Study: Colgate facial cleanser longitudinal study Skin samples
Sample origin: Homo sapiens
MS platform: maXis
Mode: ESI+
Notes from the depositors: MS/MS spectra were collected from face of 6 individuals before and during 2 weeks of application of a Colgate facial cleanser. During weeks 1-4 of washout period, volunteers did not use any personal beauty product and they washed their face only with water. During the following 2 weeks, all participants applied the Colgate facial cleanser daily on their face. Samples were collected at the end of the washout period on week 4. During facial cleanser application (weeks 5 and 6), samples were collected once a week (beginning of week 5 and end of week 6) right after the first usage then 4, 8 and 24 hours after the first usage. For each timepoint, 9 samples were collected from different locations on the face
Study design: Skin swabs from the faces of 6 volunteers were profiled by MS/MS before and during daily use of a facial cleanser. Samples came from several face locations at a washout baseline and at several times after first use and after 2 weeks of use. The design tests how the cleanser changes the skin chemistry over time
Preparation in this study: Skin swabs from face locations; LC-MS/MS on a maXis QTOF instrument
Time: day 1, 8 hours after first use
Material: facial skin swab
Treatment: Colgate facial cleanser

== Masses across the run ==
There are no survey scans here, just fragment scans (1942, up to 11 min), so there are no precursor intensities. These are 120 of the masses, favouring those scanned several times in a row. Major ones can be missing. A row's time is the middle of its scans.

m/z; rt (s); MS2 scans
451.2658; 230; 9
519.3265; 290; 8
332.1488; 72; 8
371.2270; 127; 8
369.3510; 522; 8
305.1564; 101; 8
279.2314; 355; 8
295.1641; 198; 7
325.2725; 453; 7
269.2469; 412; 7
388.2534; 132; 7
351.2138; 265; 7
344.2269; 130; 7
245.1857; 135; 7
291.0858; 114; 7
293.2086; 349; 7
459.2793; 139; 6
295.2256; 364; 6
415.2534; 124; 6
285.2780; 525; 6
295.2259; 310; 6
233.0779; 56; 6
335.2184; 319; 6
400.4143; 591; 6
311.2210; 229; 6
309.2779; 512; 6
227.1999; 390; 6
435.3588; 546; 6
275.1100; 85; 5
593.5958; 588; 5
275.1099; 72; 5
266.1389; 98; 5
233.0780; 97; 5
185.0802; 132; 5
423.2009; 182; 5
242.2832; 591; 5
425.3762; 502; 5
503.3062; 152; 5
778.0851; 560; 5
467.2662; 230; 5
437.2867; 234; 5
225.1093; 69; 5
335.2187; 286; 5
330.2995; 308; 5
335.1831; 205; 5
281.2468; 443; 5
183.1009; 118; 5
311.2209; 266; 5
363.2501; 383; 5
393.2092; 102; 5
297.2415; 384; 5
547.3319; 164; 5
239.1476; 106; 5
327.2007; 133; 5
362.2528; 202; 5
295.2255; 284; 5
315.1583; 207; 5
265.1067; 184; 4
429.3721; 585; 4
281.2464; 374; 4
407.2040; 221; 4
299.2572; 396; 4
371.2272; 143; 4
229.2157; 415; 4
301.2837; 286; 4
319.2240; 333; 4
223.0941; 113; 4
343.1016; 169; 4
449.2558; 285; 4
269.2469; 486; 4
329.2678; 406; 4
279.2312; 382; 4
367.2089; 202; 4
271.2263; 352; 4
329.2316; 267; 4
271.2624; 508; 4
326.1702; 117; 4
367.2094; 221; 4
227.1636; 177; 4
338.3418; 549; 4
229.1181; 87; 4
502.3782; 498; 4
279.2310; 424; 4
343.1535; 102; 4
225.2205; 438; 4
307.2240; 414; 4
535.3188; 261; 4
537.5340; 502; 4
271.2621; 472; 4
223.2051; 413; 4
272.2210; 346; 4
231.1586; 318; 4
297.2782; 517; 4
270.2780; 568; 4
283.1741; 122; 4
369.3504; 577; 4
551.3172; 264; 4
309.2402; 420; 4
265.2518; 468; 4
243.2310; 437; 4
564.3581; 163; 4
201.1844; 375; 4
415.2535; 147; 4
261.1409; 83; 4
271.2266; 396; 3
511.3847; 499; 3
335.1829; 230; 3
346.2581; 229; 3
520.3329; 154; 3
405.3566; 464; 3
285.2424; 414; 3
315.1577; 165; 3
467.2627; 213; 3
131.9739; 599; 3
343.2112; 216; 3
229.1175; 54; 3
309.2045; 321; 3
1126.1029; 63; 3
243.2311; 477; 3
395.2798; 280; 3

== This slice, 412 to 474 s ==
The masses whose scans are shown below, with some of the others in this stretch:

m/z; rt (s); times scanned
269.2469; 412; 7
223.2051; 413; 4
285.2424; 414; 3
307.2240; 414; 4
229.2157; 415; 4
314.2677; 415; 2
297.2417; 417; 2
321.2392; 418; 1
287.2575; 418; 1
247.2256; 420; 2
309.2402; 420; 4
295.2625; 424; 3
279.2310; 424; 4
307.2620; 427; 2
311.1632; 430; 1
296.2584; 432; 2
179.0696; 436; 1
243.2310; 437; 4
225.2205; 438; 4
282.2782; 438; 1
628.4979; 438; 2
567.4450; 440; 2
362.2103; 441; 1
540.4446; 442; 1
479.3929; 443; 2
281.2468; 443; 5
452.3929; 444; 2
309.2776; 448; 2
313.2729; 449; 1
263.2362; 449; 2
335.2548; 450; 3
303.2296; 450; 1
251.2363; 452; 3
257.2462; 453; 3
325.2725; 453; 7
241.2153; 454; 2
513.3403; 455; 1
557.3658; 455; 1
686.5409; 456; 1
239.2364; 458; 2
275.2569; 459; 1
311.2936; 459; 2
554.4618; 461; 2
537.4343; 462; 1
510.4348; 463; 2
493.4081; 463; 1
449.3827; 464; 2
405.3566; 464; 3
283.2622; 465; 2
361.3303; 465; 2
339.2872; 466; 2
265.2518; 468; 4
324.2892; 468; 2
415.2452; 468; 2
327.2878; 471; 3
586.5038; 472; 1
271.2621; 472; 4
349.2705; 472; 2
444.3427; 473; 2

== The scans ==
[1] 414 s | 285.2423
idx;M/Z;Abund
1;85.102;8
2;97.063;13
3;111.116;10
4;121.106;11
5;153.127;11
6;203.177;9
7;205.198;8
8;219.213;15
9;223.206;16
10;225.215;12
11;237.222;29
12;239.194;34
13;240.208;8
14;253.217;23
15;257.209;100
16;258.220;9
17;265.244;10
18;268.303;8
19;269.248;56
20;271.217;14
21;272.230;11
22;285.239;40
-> Ion formula C17H33O3+; adduct and structure open. Estimated probability 0.97.
Fragment ions:
85.102: C6H13+
111.116: C8H15+ loss of C9H18O3
153.127: C10H17O+ loss of C7H16O2
223.206: C15H27O+ loss of C2H6O2
237.222: C16H29O+ loss of CH4O2
253.217: C16H29O2+ loss of CH4O
257.209: C15H29O3+ loss of C2H4
285.239: precursor

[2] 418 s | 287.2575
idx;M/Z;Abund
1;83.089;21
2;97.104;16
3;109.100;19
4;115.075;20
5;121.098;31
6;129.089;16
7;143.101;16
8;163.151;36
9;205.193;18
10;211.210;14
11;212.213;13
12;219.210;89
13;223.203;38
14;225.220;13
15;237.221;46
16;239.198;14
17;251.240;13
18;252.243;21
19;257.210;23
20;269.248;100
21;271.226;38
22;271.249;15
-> Ion formula C17H35O3+; adduct and structure open. Estimated probability 0.96. Class: Fatty Acyls.
Fragment ions:
109.100: C8H13+
115.075: C6H11O2+ loss of C11H24O
219.210: C16H27+
225.220: C15H29O+ loss of C2H6O2
237.221: C16H29O+
239.198: C15H27O2+
257.210: C15H29O3+ loss of C2H6
269.248: C17H33O2+ loss of H2O
271.226: C16H31O3+ loss of CH4
Structure candidates for C17H34O3 [M+H]+, most likely first:
Methyl 16-hydroxyhexadecanoate, COC(=O)CCCCCCCCCCCCCCCO, p=0.19
methyl 9-hydroxyhexadecanoate, CCCCCCCC(O)CCCCCCCC(=O)OC, p=0.06
methyl 7-hydroxyhexadecanoate, CCCCCCCCCC(O)CCCCCC(=O)OC, p=0.06
methyl (S)-3-hydroxypalmitate, CCCCCCCCCCCCCC(O)CC(=O)OC, p=0.05
none of these, p=0.64

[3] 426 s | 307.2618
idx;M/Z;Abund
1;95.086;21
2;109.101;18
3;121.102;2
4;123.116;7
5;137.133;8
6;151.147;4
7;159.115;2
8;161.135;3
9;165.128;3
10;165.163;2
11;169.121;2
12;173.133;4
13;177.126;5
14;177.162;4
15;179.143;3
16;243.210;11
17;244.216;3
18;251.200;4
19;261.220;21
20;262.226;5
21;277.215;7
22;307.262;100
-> Tentative: FA 18:3 ethyl ester (C20H34O2, [M+H]+).
Fragment ions:
95.086: C7H11+
109.101: C8H13+ loss of C12H22O2
121.102: C9H13+ loss of C11H22O2
123.116: C9H15+ loss of C11H20O2
137.133: C10H17+ loss of C10H18O2
151.147: C11H19+ loss of C9H16O2
165.128: C11H17O+ loss of C9H18O
165.163: C12H21+ loss of C8H14O2
169.121: C10H17O2+ loss of C10H18
177.126: C12H17O+ loss of C8H18O
179.143: C12H19O+ loss of C8H16O
243.210: C18H27+
251.200: C16H27O2+ loss of C4H8
261.220: C18H29O+ loss of C2H6O
307.262: precursor

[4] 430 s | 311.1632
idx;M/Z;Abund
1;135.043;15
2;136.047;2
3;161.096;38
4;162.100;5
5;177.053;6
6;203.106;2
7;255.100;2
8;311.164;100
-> Level 2: Avobenzone | C20H22O3 | [M+H]+ | COc1ccc(C(=O)CC(=O)c2ccc(C(C)(C)C)cc2)cc1.
Fragment ions:
135.043: C8H7O2+ methylenedioxybenzyl or methoxybenzoyl
161.096: C11H13O+ (*C(=O)c1ccc(C(C)(C)C)cc1)
177.053: C10H9O3+ (*C(=O)CC(=O)c1ccc(OC)cc1)
203.106: C13H15O2+ (*C(=O)CC(=O)c1ccc(C(C)(C)C)cc1)
255.100: C16H15O3+ (*c1ccc(C(=O)CC(=O)c2ccc(OC)cc2)cc1)
311.164: precursor

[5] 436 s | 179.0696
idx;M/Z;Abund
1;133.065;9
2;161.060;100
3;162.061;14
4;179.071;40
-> Ion formula C10H11O3+; adduct and structure open. Possibly formed in the source. Estimated probability 1.00.
Fragment ions:
133.065: C9H9O+ loss of CH2O2
161.060: C10H9O2+ loss of H2O
179.071: precursor

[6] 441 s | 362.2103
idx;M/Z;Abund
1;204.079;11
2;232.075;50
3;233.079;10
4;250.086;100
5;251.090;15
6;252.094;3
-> Level 2: Octocrylene | C24H27NO2 | [M+H]+ | CCCCC(CC)COC(=O)C(C#N)=C(c1ccccc1)c1ccccc1.
Fragment ions:
204.079: C15H10N+ (*C(C#N)=C(c1ccccc1)c1ccccc1)
232.075: C16H10NO+ (*C(=O)C(C#N)=C(c1ccccc1)c1ccccc1)
250.086: C16H12NO2+ (*OC(=O)C(C#N)=C(c1ccccc1)c1ccccc1)

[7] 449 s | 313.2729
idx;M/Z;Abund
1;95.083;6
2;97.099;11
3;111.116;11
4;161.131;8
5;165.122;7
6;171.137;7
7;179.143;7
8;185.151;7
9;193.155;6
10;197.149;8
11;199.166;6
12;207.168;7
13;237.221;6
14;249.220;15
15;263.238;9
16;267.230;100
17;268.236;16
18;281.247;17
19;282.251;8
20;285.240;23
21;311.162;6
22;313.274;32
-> Ion formula C19H37O3+; adduct and structure open. Estimated probability 0.96.
Fragment ions:
111.116: C8H15+
161.131: C12H17+
171.137: C10H19O2+ loss of C9H18O
237.221: C16H29O+ loss of C3H8O2
249.220: C17H29O+
263.238: C18H31O+
267.230: C17H31O2+ loss of C2H6O
281.247: C18H33O2+ loss of CH4O
285.240: C17H33O3+ loss of C2H4
313.274: precursor

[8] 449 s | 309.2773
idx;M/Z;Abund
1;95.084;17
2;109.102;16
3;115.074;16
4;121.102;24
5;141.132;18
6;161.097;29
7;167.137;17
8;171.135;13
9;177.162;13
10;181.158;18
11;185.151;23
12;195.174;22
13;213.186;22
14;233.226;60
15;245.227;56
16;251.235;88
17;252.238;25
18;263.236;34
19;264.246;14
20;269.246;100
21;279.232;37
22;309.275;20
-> A weak lead: FA 18:2 ethyl ester, C20H36O2, [M+H]+. Estimated probability 0.58.
Fragment ions:
95.084: C7H11+
109.102: C8H13+
115.074: C6H11O2+ loss of C14H26
121.102: C9H13+ loss of C11H24O2
181.158: C12H21O+ loss of C8H16O
195.174: C13H23O+ loss of C7H14O
233.226: C17H29+ loss of C3H8O2
245.227: C18H29+
251.235: C17H31O+ loss of C3H6O
263.236: C18H31O+ loss of C2H6O
269.246: C17H33O2+ loss of C3H4
279.232: C18H31O2+ loss of C2H6
309.275: precursor

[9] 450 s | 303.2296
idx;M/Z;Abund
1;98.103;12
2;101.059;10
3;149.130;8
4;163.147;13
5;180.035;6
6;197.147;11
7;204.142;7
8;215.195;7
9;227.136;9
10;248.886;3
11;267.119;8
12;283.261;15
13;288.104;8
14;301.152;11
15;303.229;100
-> Tentative composition C20H31O2+. A better scan would help confirm this.

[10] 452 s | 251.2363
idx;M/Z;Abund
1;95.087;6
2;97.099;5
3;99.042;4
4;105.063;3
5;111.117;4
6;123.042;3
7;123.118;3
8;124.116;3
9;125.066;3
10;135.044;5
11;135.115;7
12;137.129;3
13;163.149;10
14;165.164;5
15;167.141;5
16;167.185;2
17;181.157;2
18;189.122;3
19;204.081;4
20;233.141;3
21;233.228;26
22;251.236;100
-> Tentative composition C17H31O+. A better scan would help confirm this.

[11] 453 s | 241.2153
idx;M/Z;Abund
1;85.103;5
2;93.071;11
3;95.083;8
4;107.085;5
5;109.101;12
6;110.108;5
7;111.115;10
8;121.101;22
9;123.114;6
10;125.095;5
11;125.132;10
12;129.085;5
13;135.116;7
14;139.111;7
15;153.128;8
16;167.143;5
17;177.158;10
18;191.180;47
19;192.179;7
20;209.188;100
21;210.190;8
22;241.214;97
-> Tentative composition C15H29O2+. A better scan would help confirm this. Estimated probability 0.76.
Fragment ions:
93.071: C7H9+
107.085: C8H11+
109.101: C8H13+ loss of C7H16O2
111.115: C8H15+ loss of C7H14O2
121.101: C9H13+
125.095: C8H13O+ loss of C7H16O
125.132: C9H17+ loss of C6H12O2
139.111: C9H15O+ loss of C6H14O
153.128: C10H17O+ loss of C5H12O
167.143: C11H19O+ loss of C4H10O
191.180: C14H23+
209.188: C14H25O+ loss of CH4O
241.214: precursor

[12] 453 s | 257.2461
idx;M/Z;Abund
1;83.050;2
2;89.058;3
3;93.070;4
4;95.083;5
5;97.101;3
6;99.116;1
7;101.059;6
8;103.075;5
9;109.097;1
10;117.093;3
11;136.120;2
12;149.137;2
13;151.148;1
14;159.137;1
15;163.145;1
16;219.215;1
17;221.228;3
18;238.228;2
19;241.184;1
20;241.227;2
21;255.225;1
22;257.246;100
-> A weak lead: FA 15:0 methyl ester, C16H32O2, [M+H]+.

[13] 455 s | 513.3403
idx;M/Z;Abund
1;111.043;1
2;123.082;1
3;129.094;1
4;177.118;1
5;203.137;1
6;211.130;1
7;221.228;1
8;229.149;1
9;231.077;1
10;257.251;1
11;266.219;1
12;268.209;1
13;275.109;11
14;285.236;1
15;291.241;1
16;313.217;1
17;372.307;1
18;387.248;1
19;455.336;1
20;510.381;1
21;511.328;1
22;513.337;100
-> Tentative composition C27H46N4NaO4+. Estimated probability 0.60.
Fragment ions:
111.043: C6H7O2+
211.130: C10H20NaO3+
266.219: C13H29N3NaO+
275.109: C11H16N4NaO3+
313.217: C21H29O2+
387.248: C22H36NaO4+ loss of C5H10N4
513.337: precursor

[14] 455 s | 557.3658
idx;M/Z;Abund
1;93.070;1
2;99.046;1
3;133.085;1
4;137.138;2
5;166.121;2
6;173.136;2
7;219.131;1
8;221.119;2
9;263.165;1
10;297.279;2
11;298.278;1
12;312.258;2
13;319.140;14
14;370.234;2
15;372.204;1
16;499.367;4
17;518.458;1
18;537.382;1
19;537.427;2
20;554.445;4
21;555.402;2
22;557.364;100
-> Ion formula C28H54NaO9+; adduct and structure open. A better scan would help confirm this.

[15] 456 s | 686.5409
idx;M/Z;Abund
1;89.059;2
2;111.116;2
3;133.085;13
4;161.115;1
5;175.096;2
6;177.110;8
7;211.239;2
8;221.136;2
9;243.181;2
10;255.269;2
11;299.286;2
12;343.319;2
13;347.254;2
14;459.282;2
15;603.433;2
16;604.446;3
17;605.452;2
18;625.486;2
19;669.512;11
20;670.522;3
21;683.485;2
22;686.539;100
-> Tentative composition C35H76NO11+. Estimated probability 0.58.
Fragment ions:
89.059: C4H9O2+
111.116: C8H15+
133.085: C6H13O3+
175.096: C8H15O4+
221.136: C10H21O5+
255.269: C17H35O+
343.319: C21H43O3+
459.282: C20H43O11+
625.486: C33H69O10+ loss of C2H7NO
669.512: C35H73O11+ loss of NH3
686.539: precursor
Structure candidates for C35H72O11 [M+NH4]+, most likely first:
CCCCCCCCCCCCCCCOCCOCCOCCOCCOCCOCCOCCOCCOCCOCCO, p=0.10
none of these, p=0.90

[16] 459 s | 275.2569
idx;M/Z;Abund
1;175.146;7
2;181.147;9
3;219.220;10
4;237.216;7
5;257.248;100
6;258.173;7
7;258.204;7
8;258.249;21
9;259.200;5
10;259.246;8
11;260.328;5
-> Tentative composition C16H35O3+. A better scan would help confirm this. Estimated probability 0.75.
Fragment ions:
257.248: C16H33O2+ loss of H2O

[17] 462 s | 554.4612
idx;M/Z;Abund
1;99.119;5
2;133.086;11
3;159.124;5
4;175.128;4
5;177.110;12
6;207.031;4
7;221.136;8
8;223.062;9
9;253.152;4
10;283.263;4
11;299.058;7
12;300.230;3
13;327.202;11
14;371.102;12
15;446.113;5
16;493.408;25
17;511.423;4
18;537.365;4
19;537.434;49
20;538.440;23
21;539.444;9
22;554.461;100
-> Tentatively CCCCCCCCCCCCCCCOCCOCCOCCOCCOCCOCCOCCO or a related isomer (C29H60O8, [M+NH4]+). Estimated probability 0.61. Class: Organooxygen compounds. A better scan would help confirm this.
Fragment ions:
283.263: C18H35O2+
300.230: C20H30NO+
327.202: C14H31O8+
493.408: C27H57O7+ loss of C2H7NO
537.434: C29H61O8+ loss of NH3
554.461: precursor

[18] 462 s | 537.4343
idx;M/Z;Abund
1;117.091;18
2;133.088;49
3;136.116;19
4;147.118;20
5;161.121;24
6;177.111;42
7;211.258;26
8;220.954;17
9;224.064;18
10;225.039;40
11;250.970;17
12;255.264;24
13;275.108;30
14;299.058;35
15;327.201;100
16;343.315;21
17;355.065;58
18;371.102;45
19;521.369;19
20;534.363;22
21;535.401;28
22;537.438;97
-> Comes out with scan 17, and together they fit one molecule, C29H60O8, as [M+NH4]+ there and [M+H]+ here. The ion is then C29H61O8+.

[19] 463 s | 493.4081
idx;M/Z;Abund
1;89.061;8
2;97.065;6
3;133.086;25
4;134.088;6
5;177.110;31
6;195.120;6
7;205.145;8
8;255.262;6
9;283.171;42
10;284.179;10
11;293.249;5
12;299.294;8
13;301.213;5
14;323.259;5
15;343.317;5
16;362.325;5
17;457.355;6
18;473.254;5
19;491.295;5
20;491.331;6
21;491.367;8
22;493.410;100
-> Tentative composition C27H57O7+.

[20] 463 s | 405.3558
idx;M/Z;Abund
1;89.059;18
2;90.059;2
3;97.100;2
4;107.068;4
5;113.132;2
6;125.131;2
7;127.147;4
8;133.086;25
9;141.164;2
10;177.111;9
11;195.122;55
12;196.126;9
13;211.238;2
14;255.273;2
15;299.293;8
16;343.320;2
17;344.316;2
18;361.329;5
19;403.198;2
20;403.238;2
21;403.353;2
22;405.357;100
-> Tentatively 2-[2-[2-(2-pentadecoxyethoxy)ethoxy]ethoxy]ethanol, CCCCCCCCCCCCCCCOCCOCCOCCOCCO or a related isomer (C23H48O5, [M+H]+). Estimated probability 0.64. Class: Organooxygen compounds.
Fragment ions:
127.147: C9H19+
195.122: C8H19O5+
299.293: C19H39O2+ loss of C4H10O3
361.329: C21H45O4+ loss of C2H4O

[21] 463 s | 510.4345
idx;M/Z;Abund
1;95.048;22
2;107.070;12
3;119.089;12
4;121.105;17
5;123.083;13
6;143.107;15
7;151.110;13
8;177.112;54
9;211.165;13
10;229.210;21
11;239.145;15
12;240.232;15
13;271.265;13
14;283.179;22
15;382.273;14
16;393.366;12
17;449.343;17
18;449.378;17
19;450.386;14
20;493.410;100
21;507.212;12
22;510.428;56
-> Losses from the precursor: NH3 to 493.410. Low-mass fragments fit 143.107 C8H15O2+, 107.070 C4H11O3+. Formula: undetermined. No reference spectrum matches.

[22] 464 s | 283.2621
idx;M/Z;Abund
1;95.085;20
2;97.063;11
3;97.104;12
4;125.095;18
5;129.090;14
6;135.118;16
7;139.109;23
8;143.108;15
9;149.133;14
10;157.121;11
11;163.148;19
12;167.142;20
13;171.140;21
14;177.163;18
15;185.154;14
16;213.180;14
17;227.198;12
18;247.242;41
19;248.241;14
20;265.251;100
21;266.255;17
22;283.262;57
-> Ion formula C18H35O2+; adduct and structure open. A better scan would help confirm this. Estimated probability 0.98.
Fragment ions:
95.085: C7H11+ loss of C11H24O2
125.095: C8H13O+ loss of C10H22O
129.090: C7H13O2+ loss of C11H22
149.133: C11H17+
157.121: C9H17O2+ loss of C9H18
167.142: C11H19O+ loss of C7H16O
185.154: C11H21O2+ loss of C7H14
247.242: C18H31+ loss of 2 H2O
265.251: C18H33O+ loss of H2O
283.262: precursor

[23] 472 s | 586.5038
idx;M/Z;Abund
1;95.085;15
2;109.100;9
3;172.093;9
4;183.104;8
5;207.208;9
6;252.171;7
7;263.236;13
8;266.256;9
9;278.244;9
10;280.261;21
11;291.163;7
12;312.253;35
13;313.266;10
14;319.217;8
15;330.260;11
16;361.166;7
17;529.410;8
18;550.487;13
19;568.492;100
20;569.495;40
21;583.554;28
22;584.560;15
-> Ion formula C34H68NO6+; adduct and structure open. Estimated probability 0.92.
Fragment ions:
95.085: C7H11+
109.100: C8H13+
263.236: C18H31O+
280.261: C18H34NO+
312.253: C18H34NO3+
568.492: C34H66NO5+ loss of H2O

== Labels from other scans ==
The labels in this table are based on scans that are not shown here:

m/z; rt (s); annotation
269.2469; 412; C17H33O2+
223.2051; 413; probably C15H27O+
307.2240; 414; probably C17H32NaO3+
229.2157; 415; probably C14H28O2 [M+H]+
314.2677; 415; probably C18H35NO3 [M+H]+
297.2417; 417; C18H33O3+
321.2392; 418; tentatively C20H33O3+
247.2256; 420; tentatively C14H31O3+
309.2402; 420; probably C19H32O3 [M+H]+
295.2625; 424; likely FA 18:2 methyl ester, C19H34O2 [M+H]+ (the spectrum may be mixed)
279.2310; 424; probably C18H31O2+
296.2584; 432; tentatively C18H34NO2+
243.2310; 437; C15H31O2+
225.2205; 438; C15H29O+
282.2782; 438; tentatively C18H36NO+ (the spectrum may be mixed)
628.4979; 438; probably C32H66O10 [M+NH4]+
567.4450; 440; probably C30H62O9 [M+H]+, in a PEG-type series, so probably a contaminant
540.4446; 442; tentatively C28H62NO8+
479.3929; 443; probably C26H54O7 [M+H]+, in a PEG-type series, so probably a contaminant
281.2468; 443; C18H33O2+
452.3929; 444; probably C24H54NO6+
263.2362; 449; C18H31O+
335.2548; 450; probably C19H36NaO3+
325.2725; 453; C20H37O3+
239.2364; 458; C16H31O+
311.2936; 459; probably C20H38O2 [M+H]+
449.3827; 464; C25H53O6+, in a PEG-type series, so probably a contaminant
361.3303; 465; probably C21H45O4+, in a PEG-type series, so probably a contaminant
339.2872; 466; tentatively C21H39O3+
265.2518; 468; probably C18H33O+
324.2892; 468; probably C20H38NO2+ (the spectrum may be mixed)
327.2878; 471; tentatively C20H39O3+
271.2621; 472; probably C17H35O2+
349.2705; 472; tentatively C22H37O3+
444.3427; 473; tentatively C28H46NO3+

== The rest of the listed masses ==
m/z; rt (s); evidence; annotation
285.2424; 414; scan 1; C17H33O3+
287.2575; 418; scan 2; C17H35O3+
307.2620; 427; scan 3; tentatively FA 18:3 ethyl ester or an isomer, C20H34O2 [M+H]+
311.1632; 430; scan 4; putatively Avobenzone, C20H22O3 [M+H]+
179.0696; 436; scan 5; C10H11O3+
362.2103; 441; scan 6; putatively Octocrylene, C24H27NO2 [M+H]+, usually a lab contaminant
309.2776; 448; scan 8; tentatively FA 18:2 ethyl ester, C20H36O2 [M+H]+
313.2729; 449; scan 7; C19H37O3+
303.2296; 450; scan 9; tentatively C20H31O2+
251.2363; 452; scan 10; tentatively C17H31O+
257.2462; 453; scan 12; tentatively FA 15:0 methyl ester, C16H32O2 [M+H]+
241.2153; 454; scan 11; tentatively C15H29O2+
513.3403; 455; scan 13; tentatively C27H46N4NaO4+
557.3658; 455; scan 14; probably C28H54NaO9+
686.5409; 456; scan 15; tentatively C35H76NO11+
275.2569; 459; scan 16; tentatively C16H35O3+
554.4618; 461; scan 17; tentatively CCCCCCCCCCCCCCCOCCOCCOCCOCCOCCOCCOCCO or an isomer, C29H60O8 [M+NH4]+, usually a lab contaminant
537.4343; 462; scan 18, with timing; probably [M+H]+ of the molecule that gives 554.4618 (tentatively CCCCCCCCCCCCCCCOCCOCCOCCOCCOCCOCCOCCO or an isomer), usually a lab contaminant
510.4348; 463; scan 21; no label
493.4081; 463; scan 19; tentatively C27H57O7+, in a PEG-type series, so probably a contaminant
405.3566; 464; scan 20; tentatively 2-[2-[2-(2-pentadecoxyethoxy)ethoxy]ethoxy]ethanol or an isomer, C23H48O5 [M+H]+, usually a lab contaminant
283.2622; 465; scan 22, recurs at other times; probably C18H35O2+ (perhaps background, or a peak's tail)
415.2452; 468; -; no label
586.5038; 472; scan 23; C34H68NO6+

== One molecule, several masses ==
- At 461 s, 2 masses probably come from one molecule, tentatively CCCCCCCCCCCCCCCOCCOCCOCCOCCOCCOCCOCCO or an isomer (C29H60O8), usually a lab contaminant: 554.4618 [M+NH4]+ and 537.4343 [M+H]+.